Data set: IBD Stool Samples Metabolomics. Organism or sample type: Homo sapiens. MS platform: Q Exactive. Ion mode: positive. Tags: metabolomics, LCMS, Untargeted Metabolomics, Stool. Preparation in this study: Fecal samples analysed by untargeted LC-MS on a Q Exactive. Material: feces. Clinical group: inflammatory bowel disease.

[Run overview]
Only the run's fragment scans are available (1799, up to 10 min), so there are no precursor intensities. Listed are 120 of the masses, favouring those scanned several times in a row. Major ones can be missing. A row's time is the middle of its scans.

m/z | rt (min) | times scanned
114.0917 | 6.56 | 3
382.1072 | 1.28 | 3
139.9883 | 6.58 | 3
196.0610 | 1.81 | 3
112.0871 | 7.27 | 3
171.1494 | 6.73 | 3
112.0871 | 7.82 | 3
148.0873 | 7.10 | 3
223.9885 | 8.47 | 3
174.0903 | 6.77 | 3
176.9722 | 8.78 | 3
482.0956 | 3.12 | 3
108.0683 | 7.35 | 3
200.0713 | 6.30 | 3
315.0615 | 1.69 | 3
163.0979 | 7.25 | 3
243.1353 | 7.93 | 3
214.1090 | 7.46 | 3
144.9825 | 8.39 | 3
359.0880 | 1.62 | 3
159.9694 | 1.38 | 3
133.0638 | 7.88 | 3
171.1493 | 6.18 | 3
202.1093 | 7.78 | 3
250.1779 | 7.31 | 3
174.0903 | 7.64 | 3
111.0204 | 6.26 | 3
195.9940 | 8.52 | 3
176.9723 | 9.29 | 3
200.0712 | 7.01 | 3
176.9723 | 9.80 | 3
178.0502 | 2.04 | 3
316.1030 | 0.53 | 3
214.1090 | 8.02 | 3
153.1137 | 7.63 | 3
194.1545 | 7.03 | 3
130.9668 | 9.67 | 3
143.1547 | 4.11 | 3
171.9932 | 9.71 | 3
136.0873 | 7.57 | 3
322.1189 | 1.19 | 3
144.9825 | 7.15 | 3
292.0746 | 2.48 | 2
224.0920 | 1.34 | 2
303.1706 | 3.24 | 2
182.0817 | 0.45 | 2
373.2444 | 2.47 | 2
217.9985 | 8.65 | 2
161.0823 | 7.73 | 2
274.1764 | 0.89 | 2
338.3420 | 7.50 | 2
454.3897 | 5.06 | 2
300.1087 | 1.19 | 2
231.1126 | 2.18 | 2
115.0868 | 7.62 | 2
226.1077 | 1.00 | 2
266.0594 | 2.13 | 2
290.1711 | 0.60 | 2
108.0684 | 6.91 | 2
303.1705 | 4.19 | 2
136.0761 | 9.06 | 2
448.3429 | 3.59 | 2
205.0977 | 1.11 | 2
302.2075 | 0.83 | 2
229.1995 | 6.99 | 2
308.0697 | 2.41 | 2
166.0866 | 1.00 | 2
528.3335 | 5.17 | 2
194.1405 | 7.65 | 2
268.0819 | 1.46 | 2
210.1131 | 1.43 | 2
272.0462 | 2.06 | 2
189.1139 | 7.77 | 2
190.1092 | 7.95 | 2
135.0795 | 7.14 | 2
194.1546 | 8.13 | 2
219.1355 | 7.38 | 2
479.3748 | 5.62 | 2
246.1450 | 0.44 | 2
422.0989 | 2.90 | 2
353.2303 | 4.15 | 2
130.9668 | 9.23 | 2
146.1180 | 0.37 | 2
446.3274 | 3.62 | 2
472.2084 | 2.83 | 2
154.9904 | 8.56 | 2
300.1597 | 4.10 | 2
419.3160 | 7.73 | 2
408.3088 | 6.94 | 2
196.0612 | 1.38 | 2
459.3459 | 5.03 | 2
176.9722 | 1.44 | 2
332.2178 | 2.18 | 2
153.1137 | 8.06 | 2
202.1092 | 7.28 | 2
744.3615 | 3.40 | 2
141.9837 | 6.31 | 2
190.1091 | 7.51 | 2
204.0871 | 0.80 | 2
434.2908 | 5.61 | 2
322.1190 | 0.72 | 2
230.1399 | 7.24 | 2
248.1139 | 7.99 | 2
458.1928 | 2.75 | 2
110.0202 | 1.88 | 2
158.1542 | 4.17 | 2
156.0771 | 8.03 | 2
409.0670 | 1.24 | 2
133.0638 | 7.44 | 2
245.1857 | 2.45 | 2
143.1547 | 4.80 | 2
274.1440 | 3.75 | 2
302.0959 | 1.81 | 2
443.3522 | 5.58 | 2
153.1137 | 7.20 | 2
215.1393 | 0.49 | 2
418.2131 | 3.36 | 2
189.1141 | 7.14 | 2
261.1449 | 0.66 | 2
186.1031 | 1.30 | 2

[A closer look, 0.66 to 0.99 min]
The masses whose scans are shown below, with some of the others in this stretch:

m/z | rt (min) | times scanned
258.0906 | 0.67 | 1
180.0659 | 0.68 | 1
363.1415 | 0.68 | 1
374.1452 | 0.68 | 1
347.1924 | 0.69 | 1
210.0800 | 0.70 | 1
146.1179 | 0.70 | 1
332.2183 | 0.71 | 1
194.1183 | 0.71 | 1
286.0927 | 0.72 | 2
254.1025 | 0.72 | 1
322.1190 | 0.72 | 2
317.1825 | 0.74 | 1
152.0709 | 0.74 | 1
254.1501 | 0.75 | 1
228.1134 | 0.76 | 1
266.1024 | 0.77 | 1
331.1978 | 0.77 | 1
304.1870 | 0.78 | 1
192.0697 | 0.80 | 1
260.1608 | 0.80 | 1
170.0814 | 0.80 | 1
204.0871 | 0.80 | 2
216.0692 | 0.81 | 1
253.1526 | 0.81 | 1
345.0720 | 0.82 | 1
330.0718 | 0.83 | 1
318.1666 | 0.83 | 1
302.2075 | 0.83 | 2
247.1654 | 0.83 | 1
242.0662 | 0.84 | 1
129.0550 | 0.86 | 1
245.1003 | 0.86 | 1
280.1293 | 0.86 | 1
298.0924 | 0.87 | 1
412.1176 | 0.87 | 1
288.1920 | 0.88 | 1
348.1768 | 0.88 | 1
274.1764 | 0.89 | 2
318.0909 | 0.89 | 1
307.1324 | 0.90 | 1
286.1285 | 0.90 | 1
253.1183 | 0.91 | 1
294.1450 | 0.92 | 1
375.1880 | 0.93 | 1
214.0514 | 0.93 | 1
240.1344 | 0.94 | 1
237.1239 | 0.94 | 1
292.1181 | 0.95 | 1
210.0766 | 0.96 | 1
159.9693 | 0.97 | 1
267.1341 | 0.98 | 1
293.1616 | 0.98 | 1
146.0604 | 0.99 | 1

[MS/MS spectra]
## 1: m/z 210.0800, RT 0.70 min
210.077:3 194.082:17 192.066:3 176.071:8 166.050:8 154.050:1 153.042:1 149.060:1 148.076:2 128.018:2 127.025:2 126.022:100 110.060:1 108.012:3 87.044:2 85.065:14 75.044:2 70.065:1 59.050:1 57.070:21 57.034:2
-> C7H16NO4S+; most likely C7H15NO4S as [M+H]+. No structure assigned. Estimated probability 0.97. Class: Fatty Acyls.
Assigned peaks: 126.022 C2H8NO3S+ (loss of C5H8O) | 85.065 C5H9O+ | 57.070 C4H9+

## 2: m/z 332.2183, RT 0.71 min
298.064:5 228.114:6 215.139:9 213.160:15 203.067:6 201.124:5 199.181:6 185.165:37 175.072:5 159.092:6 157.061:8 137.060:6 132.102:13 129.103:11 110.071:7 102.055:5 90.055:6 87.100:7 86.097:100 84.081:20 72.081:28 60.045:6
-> C15H30N3O5+; most likely C15H29N3O5 as [M+H]+. No structure assigned. Estimated probability 0.94.
Assigned peaks: 215.139 C10H19N2O3+ | 213.160 C11H21N2O2+ | 203.067 C7H11N2O5+ | 201.124 C9H17N2O3+ | 199.181 C11H23N2O+ | 185.165 C10H21N2O+ | 175.072 C6H11N2O4+ | 159.092 C10H11N2+ | 157.061 C6H9N2O3+ | 137.060 C8H9O2+ | 132.102 C6H14NO2+ | 129.103 C6H13N2O+ | 110.071 C5H8N3+ | 102.055 C4H8NO2+ | 90.055 C3H8NO2+ | 86.097 C5H12N+ | 84.081 C5H10N+ | 72.081 C4H10N+ | 60.045 C2H6NO+
Possible structures for C15H29N3O5 [M+H]+ (probability): Leu-Val-Thr, CC(C)CC(N)C(=O)NC(C(=O)NC(C(=O)O)C(C)O)C(C)C 0.08 | Ile-Val-Thr, CCC(C)C(N)C(=O)NC(C(=O)NC(C(=O)O)C(C)O)C(C)C 0.03 | something else 0.89

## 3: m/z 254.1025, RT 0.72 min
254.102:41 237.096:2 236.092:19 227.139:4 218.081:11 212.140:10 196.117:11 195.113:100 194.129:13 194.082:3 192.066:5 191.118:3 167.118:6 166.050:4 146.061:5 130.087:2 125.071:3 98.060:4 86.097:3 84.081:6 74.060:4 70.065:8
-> Ion formula probably C12H16NO5+. This ion alone may not settle the call. Some main peaks are unassigned, so the spectrum may be mixed.

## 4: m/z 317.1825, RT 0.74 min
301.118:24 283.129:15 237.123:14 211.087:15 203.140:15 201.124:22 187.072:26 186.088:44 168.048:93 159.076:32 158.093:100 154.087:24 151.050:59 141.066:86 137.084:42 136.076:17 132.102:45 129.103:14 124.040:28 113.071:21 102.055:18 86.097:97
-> C13H25N4O5+; most likely C13H24N4O5 as [M+H]+. No structure assigned. Estimated probability 0.96. Class: Polypeptides.
Assigned peaks: 237.123 C12H17N2O3+ | 203.140 C9H19N2O3+ | 201.124 C9H17N2O3+ | 187.072 C7H11N2O4+ | 186.088 C7H12N3O3+ | 159.076 C6H11N2O3+ | 158.093 C6H12N3O2+ | 154.087 C8H12NO2+ | 151.050 C7H7N2O2+ | 141.066 C6H9N2O2+ | 137.084 C8H11NO+• | 136.076 C8H10NO+ | 132.102 C6H14NO2+ | 129.103 C6H13N2O+ | 124.040 C6H6NO2+ | 113.071 C5H9N2O+ | 102.055 C4H8NO2+ | 86.097 C5H12N+
Possible structures for C13H24N4O5 [M+H]+ (probability): Asn-Ala-Ile, CCC(C)C(NC(=O)C(C)NC(=O)C(N)CC(N)=O)C(=O)O 0.11 | Asn-Ala-Leu, CC(C)CC(NC(=O)C(C)NC(=O)C(N)CC(N)=O)C(=O)O 0.11 | something else 0.78

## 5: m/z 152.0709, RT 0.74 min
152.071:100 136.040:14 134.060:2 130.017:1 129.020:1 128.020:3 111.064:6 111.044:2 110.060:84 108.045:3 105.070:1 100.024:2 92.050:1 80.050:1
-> Ion formula C8H10NO2+; adduct and structure open. Estimated probability 1.00.
Assigned peaks: 152.071 C8H10NO2+ (precursor) | 136.040 C7H6NO2+ (loss of CH4) | 110.060 C6H8NO+ (loss of C2H2O)

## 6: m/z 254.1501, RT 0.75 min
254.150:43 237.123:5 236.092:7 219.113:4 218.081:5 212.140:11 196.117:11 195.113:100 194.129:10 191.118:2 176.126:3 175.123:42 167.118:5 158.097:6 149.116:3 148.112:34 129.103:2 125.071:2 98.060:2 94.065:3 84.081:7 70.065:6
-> Ion formula probably C12H20N3O3+. Estimated probability 0.72.
Assigned peaks: 254.150 C12H20N3O3+ (precursor) | 237.123 C12H17N2O3+ (loss of NH3) | 212.140 C10H18N3O2+ (loss of C2H2O) | 195.113 C10H15N2O2+ (loss of C2H5NO) | 194.129 C10H16N3O+ (loss of C2H4O2) | 175.123 C11H15N2+ (loss of CH5NO3) | 167.118 C9H15N2O+ (loss of C3H5NO2) | 158.097 C11H12N+ | 148.112 C10H14N+ | 84.081 C5H10N+ | 70.065 C4H8N+

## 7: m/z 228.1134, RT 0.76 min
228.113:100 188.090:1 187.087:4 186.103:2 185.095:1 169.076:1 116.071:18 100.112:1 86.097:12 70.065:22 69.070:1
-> Ion formula probably C13H14N3O+. This spectrum alone may not be enough to confirm it.

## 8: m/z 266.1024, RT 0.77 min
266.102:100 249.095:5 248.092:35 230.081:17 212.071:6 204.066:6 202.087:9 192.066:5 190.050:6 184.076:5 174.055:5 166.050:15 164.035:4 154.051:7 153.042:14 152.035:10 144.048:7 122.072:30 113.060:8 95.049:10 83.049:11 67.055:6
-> Ion formula C13H16NO5+; adduct and structure open. Estimated probability 0.95.
Assigned peaks: 266.102 C13H16NO5+ (precursor) | 248.092 C13H14NO4+ (loss of H2O) | 230.081 C13H12NO3+ (loss of 2 H2O) | 212.071 C13H10NO2+ (loss of 3 H2O) | 204.066 C11H10NO3+ (loss of C2H6O2) | 202.087 C12H12NO2+ (loss of CH2O2 + H2O) | 192.066 C10H10NO3+ (loss of C3H6O2) | 190.050 C10H8NO3+ (loss of C3H8O2) | 184.076 C12H10NO+ | 174.055 C10H8NO2+ (loss of C3H8O3) | 166.050 C8H8NO3+ | 164.035 C8H6NO3+ | 154.051 C7H8NO3+ | 153.042 C7H7NO3+• | 152.035 C7H6NO3+ | 113.060 C6H9O2+ | 95.049 C6H7O+ | 83.049 C5H7O+ | 67.055 C5H7+

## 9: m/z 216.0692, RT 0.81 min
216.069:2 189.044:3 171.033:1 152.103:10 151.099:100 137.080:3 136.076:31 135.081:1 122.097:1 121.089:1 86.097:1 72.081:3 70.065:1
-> C9H14NO3S+; most likely C9H13NO3S as [M+H]+. No structure assigned. Estimated probability 0.81.
Assigned peaks: 216.069 C9H14NO3S+ (precursor) | 151.099 C9H13NO+• | 136.076 C8H10NO+ (loss of CH4O2S)
Possible structures for C9H13NO3S [M+H]+ (probability): (4-methoxy-3,5-dimethyl-2-pyridinyl)methanesulfinic acid, COc1c(C)cnc(CS(=O)O)c1C 0.10 | something else 0.90

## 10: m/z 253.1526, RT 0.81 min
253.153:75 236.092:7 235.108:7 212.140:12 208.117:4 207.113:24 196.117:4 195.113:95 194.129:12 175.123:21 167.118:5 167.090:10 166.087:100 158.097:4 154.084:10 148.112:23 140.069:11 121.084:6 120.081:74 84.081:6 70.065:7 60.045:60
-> C11H22N2NaO3+; most likely C11H22N2O3 as [M+Na]+. No structure assigned. Estimated probability 0.93.
Assigned peaks: 253.153 C11H22N2NaO3+ (precursor) | 175.123 C11H15N2+ | 167.118 C9H15N2O+ | 166.087 C9H12NO2+ | 154.084 C6H13NNaO2+ (loss of C5H9NO) | 148.112 C10H14N+ | 140.069 C5H11NNaO2+ | 120.081 C8H10N+ | 84.081 C5H10N+ | 70.065 C4H8N+ | 60.045 C2H6NO+
Possible structures for C11H22N2O3 [M+Na]+ (probability): ValylIsoleucine, CCC(C)C(NC(=O)C(N)C(C)C)C(=O)O 0.05 | Valylleucine, CC(C)CC(NC(=O)C(N)C(C)C)C(=O)O 0.04 | H-Ile-Val-OH, CCC(C)C(N)C(=O)NC(C(=O)O)C(C)C 0.03 | Leucylvaline, CC(C)CC(N)C(=O)NC(C(=O)O)C(C)C 0.03 | something else 0.85

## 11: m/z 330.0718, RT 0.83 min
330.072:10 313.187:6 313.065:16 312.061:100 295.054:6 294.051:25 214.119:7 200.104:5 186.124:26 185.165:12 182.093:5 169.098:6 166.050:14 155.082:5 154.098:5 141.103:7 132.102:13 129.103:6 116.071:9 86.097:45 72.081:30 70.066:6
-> Precursor loses H2O to 312.061, 2 H2O to 294.051. Small ions: 129.103 C6H13N2O+, 116.071 C5H10NO2+, 86.097 C5H12N+, 72.081 C4H10N+, 70.066 C4H8N+. Commonly read as 86.097 (leucine or isoleucine immonium), though other structures fit. No confident formula. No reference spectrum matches.

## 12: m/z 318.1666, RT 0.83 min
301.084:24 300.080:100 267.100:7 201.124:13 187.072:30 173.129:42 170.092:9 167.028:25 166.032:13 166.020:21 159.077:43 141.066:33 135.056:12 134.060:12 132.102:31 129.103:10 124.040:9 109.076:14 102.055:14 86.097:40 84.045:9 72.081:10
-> C13H24N3O6+; most likely C13H23N3O6 as [M+H]+. No structure assigned. Estimated probability 0.93.
Assigned peaks: 201.124 C9H17N2O3+ | 187.072 C7H11N2O4+ | 173.129 C8H17N2O2+ | 170.092 C7H12N3O2+ | 159.077 C6H11N2O3+ | 141.066 C6H9N2O2+ | 135.056 C7H7N2O+ | 134.060 C8H8NO+ | 132.102 C6H14NO2+ | 129.103 C6H13N2O+ | 124.040 C6H6NO2+ | 109.076 C6H9N2+ | 102.055 C4H8NO2+ | 86.097 C5H12N+ | 84.045 C4H6NO+ | 72.081 C4H10N+

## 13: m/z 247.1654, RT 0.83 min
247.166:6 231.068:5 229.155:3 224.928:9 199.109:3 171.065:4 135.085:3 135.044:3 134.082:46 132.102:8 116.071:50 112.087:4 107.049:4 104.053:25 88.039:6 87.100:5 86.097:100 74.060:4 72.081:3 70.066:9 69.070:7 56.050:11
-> Ion formula C11H23N2O4+; adduct and structure open. Estimated probability 1.00.
Assigned peaks: 247.166 C11H23N2O4+ (precursor) | 134.082 C5H12NO3+ | 132.102 C6H14NO2+ | 116.071 C5H10NO2+ | 88.039 C3H6NO2+ | 86.097 C5H12N+ | 70.066 C4H8N+ | 69.070 C5H9+ | 56.050 C3H6N+

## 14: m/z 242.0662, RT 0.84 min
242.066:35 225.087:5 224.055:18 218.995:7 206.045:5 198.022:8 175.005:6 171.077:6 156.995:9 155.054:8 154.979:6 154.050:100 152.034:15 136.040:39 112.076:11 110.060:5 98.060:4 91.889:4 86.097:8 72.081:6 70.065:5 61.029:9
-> C10H12NO6+; most likely C10H11NO6 as [M+H]+. No structure assigned. Estimated probability 0.94.
Assigned peaks: 242.066 C10H12NO6+ (precursor) | 224.055 C10H10NO5+ (loss of H2O) | 206.045 C10H8NO4+ (loss of 2 H2O) | 154.050 C7H8NO3+ (loss of C3H4O3) | 152.034 C7H6NO3+ (loss of C3H6O3) | 136.040 C7H6NO2+ | 112.076 C6H10NO+ | 110.060 C6H8NO+ | 98.060 C5H8NO+ | 70.065 C4H8N+ | 61.029 C2H5O2+

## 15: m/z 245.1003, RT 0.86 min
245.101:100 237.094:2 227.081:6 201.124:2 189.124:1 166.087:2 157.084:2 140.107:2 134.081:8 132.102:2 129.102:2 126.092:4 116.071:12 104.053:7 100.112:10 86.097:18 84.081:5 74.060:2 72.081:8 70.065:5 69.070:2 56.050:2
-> Small ions: 166.087 C9H12NO2+, 140.107 C8H14NO+, 134.081 C5H12NO3+, 129.102 C6H13N2O+, 126.092 C7H12NO+, 116.071 C5H10NO2+, 86.097 C5H12N+, 84.081 C5H10N+, 74.060 C3H8NO+, 72.081 C4H10N+, 70.065 C4H8N+, 69.070 C5H9+, 56.050 C3H6N+. Commonly read as 86.097 (leucine or isoleucine immonium), 84.081 (lysine or pipecolate immonium), 70.065 (proline immonium), though other structures fit. No confident formula. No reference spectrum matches.

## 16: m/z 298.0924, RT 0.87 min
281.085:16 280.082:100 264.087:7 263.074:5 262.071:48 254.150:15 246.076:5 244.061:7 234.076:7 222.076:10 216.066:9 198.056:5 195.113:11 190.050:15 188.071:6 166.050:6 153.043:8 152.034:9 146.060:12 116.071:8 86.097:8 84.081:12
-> C13H16NO7+; most likely C13H15NO7 as [M+H]+. No structure assigned. Estimated probability 0.72.
Assigned peaks: 280.082 C13H14NO6+ (loss of H2O) | 262.071 C13H12NO5+ (loss of 2 H2O) | 244.061 C13H10NO4+ (loss of 3 H2O) | 234.076 C12H12NO4+ (loss of CH2O2 + H2O) | 222.076 C11H12NO4+ (loss of C2H4O3) | 216.066 C12H10NO3+ | 198.056 C12H8NO2+ | 190.050 C10H8NO3+ | 188.071 C11H10NO2+ | 166.050 C8H8NO3+ | 152.034 C7H6NO3+ | 146.060 C9H8NO+ | 116.071 C5H10NO2+ | 86.097 C5H12N+ | 84.081 C5H10N+

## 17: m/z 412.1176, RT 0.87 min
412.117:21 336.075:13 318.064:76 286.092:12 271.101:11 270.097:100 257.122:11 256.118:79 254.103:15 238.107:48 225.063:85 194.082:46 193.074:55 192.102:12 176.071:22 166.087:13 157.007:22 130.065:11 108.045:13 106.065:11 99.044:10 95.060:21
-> Ion formula probably C17H22N3O7S+. A better scan would help confirm this. Estimated probability 0.71.
Assigned peaks: 412.117 C17H22N3O7S+ (precursor) | 318.064 C12H16NO7S+ (loss of C5H6N2) | 270.097 C12H16NO6+ | 256.118 C12H18NO5+ | 254.103 C12H16NO5+ | 238.107 C12H16NO4+ | 225.063 C10H11NO5+• | 194.082 C10H12NO3+ | 193.074 C10H11NO3+• | 192.102 C11H14NO2+ | 176.071 C10H10NO2+ | 166.087 C9H12NO2+ | 157.007 C5H5N2O2S+ | 130.065 C9H8N+ | 108.045 C6H6NO+ | 106.065 C7H8N+ | 99.044 C5H7O2+ | 95.060 C5H7N2+
Possible structures for C17H21N3O7S [M+H]+ (probability): O=S(=O)(Nc1ccccn1)c1ccc(NC2OC(CO)C(O)C(O)C2O)cc1 0.47 | something else 0.53

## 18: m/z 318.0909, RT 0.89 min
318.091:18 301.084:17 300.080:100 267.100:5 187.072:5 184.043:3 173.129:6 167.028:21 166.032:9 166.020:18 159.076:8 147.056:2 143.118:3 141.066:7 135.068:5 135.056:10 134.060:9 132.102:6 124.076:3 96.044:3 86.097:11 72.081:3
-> C15H16N3O3S+; most likely C15H15N3O3S as [M+H]+. No structure assigned. Estimated probability 0.86. Class: Benzimidazoles.
Assigned peaks: 318.091 C15H16N3O3S+ (precursor) | 300.080 C15H14N3O2S+ (loss of H2O) | 167.028 C7H7N2OS+ | 166.032 C8H8NOS+ | 166.020 C7H6N2OS+• | 159.076 C6H11N2O3+ | 141.066 C6H9N2O2+ | 135.056 C7H7N2O+ | 134.060 C8H8NO+
Possible structures for C15H15N3O3S [M+H]+ (probability): Cc1c(CSc2nc3ccc(O)cc3[nH]2)[nH]cc(CO)c1=O (in silico) 0.10 | something else 0.90

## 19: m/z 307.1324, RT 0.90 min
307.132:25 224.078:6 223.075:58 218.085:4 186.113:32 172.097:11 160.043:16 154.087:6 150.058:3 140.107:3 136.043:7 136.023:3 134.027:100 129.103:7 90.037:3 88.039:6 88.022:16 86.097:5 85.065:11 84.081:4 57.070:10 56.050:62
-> C12H22N2O5S, [M+H]+: CCCCC(=O)NC(CCSCC(N)C(=O)O)C(=O)O or an isomer (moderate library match).
Assigned peaks: 307.132 C12H23N2O5S+ (precursor) | 223.075 C7H15N2O4S+ (loss of C5H8O) | 186.113 C9H16NO3+ | 172.097 C8H14NO3+ | 160.043 C6H10NO2S+ | 154.087 C8H12NO2+ | 150.058 C5H12NO2S+ | 136.043 C4H10NO2S+ | 134.027 C4H8NO2S+ | 129.103 C6H13N2O+ | 88.039 C3H6NO2+ | 88.022 C3H6NS+ | 86.097 C5H12N+ | 85.065 C5H9O+ | 84.081 C5H10N+ | 57.070 C4H9+ | 56.050 C3H6N+

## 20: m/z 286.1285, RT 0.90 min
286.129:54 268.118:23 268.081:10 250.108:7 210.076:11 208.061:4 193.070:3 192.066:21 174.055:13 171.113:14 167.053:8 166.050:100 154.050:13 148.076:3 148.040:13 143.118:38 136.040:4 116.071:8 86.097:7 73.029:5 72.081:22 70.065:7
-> C13H20NO6+; most likely C13H19NO6 as [M+H]+. No structure assigned. Estimated probability 0.98. Class: Benzene and substituted derivatives.
Assigned peaks: 286.129 C13H20NO6+ (precursor) | 268.118 C13H18NO5+ (loss of H2O) | 250.108 C13H16NO4+ (loss of 2 H2O) | 210.076 C10H12NO4+ (loss of C3H8O2) | 208.061 C10H10NO4+ | 192.066 C10H10NO3+ | 174.055 C10H8NO2+ | 166.050 C8H8NO3+ | 154.050 C7H8NO3+ | 148.040 C8H6NO2+ | 116.071 C5H10NO2+ | 86.097 C5H12N+ | 73.029 C3H5O2+ | 72.081 C4H10N+ | 70.065 C4H8N+

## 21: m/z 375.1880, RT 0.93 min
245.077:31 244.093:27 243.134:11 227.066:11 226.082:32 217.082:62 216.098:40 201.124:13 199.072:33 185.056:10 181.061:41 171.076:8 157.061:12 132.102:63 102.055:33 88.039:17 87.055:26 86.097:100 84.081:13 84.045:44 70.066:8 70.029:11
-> C15H27N4O7+; most likely C15H26N4O7 as [M+H]+. No structure assigned. Estimated probability 0.98.
Assigned peaks: 245.077 C9H13N2O6+ | 244.093 C9H14N3O5+ | 243.134 C11H19N2O4+ | 227.066 C9H11N2O5+ | 226.082 C9H12N3O4+ | 217.082 C8H13N2O5+ | 216.098 C8H14N3O4+ | 201.124 C9H17N2O3+ | 199.072 C8H11N2O4+ | 185.056 C7H9N2O4+ | 181.061 C8H9N2O3+ | 171.076 C7H11N2O3+ | 157.061 C6H9N2O3+ | 132.102 C6H14NO2+ | 102.055 C4H8NO2+ | 88.039 C3H6NO2+ | 87.055 C3H7N2O+ | 86.097 C5H12N+ | 84.081 C5H10N+ | 84.045 C4H6NO+ | 70.066 C4H8N+ | 70.029 C3H4NO+
Possible structures for C15H26N4O7 [M+H]+ (probability): Asn-Glu-Ile, CCC(C)C(NC(=O)C(CCC(=O)O)NC(=O)C(N)CC(N)=O)C(=O)O 0.09 | Asn-Glu-Leu, CC(C)CC(NC(=O)C(CCC(=O)O)NC(=O)C(N)CC(N)=O)C(=O)O 0.06 | something else 0.85

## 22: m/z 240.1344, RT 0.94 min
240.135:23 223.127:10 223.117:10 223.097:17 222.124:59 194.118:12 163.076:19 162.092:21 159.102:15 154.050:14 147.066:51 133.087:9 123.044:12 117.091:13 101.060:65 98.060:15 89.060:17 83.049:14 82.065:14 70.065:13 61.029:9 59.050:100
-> Ion formula probably C11H18N3O3+. Estimated probability 0.61.
Assigned peaks: 240.135 C11H18N3O3+ (precursor) | 222.124 C11H16N3O2+ (loss of H2O) | 163.076 C10H11O2+ (loss of CH7N3O) | 162.092 C10H12NO+ (loss of CH6N2O2) | 159.102 C8H15O3+ (loss of C3H3N3) | 154.050 C7H8NO3+ (loss of C4H10N2) | 123.044 C7H7O2+ | 117.091 C6H13O2+ | 101.060 C5H9O2+ | 98.060 C5H8NO+ | 83.049 C5H7O+ | 82.065 C5H8N+ | 70.065 C4H8N+ | 61.029 C2H5O2+ | 59.050 C3H7O+

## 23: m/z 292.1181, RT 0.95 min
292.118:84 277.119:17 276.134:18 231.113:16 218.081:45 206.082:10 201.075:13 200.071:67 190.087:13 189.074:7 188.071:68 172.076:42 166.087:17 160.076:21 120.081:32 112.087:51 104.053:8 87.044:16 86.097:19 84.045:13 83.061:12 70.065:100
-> Ion formula probably C15H18NO5+. A better scan would help confirm this. Estimated probability 0.74.
Assigned peaks: 292.118 C15H18NO5+ (precursor) | 218.081 C12H12NO3+ (loss of C3H6O2) | 206.082 C11H12NO3+ (loss of C4H6O2) | 200.071 C12H10NO2+ (loss of C3H8O3) | 190.087 C11H12NO2+ | 188.071 C11H10NO2+ | 172.076 C11H10NO+ | 166.087 C9H12NO2+ | 160.076 C10H10NO+ | 120.081 C8H10N+ | 87.044 C4H7O2+ | 86.097 C5H12N+ | 84.045 C4H6NO+ | 70.065 C4H8N+

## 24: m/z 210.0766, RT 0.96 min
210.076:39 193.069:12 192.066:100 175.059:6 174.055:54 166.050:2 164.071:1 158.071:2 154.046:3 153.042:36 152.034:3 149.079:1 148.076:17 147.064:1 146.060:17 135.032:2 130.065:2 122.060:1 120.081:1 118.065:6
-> C10H12NO4+; most likely C10H11NO4 as [M+H]+. No structure assigned. Estimated probability 0.94.
Assigned peaks: 210.076 C10H12NO4+ (precursor) | 192.066 C10H10NO3+ (loss of H2O) | 174.055 C10H8NO2+ (loss of 2 H2O) | 153.042 C7H7NO3+• | 148.076 C9H10NO+ (loss of CH2O3) | 146.060 C9H8NO+ (loss of CH2O2 + H2O) | 118.065 C8H8N+ (loss of C2H4O4)
Possible structures for C10H11NO4 [M+H]+ (probability): CC(=O)CNc1cc(C(=O)O)ccc1O 0.24 | something else 0.76

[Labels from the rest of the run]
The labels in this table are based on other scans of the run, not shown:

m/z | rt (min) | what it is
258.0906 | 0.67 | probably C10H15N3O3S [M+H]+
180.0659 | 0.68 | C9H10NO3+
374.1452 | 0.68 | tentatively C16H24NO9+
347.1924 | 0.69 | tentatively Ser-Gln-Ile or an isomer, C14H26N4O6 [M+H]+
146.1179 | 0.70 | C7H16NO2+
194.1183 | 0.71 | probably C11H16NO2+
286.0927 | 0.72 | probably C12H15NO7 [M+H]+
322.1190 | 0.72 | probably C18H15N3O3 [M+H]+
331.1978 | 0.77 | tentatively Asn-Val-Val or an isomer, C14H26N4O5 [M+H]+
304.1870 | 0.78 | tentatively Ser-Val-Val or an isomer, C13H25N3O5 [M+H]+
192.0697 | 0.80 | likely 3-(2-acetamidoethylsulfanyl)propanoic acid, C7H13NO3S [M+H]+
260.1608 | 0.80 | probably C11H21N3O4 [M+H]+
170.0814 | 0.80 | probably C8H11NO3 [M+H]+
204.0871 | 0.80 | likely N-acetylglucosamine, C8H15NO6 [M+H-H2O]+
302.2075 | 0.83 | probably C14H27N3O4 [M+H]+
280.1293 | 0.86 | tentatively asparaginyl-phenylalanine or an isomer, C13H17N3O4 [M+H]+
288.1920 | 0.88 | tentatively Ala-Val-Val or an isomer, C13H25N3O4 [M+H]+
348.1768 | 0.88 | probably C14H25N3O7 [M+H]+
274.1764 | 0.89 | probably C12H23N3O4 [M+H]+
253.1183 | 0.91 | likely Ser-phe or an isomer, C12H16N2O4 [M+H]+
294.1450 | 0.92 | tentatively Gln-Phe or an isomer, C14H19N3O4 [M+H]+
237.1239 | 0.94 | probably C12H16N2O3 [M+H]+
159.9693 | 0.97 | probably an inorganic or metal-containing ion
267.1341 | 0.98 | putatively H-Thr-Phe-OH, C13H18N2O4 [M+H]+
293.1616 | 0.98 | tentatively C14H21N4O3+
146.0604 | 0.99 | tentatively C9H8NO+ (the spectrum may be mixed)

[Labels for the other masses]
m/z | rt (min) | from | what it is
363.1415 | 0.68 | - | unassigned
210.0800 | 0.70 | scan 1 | probably C7H15NO4S [M+H]+
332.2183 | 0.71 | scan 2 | probably C15H29N3O5 [M+H]+
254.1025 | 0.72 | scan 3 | tentatively C12H16NO5+ (the spectrum may be mixed)
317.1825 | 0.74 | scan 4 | probably C13H24N4O5 [M+H]+
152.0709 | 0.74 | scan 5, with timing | probably [M+H-H2O]+ of the molecule that gives 170.0814 (C8H11NO3)
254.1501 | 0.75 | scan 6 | tentatively C12H20N3O3+
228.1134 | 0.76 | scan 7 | tentatively C13H14N3O+
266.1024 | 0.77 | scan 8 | C13H16NO5+
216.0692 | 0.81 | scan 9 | probably C9H13NO3S [M+H]+
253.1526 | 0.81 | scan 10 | probably C11H22N2O3 [M+Na]+
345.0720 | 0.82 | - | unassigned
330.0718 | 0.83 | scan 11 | unassigned
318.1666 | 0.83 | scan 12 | probably C13H23N3O6 [M+H]+
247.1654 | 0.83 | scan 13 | C11H23N2O4+
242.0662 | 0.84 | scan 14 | probably C10H11NO6 [M+H]+
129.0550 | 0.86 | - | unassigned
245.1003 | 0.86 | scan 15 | unassigned
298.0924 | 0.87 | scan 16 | probably C13H15NO7 [M+H]+
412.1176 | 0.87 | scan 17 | tentatively C17H22N3O7S+
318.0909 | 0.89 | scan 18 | probably C15H15N3O3S [M+H]+
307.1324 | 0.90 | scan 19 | tentatively CCCCC(=O)NC(CCSCC(N)C(=O)O)C(=O)O or an isomer, C12H22N2O5S [M+H]+
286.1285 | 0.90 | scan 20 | probably C13H19NO6 [M+H]+
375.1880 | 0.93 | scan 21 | probably C15H26N4O7 [M+H]+
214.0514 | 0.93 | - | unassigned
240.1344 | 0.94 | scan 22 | tentatively C11H18N3O3+
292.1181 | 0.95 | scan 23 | tentatively C15H18NO5+
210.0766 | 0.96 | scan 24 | probably C10H11NO4 [M+H]+

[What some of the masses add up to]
- At 0.80 min, 2 masses probably come from one molecule, C8H11NO3: 170.0814 [M+H]+ and 152.0709 [M+H-H2O]+.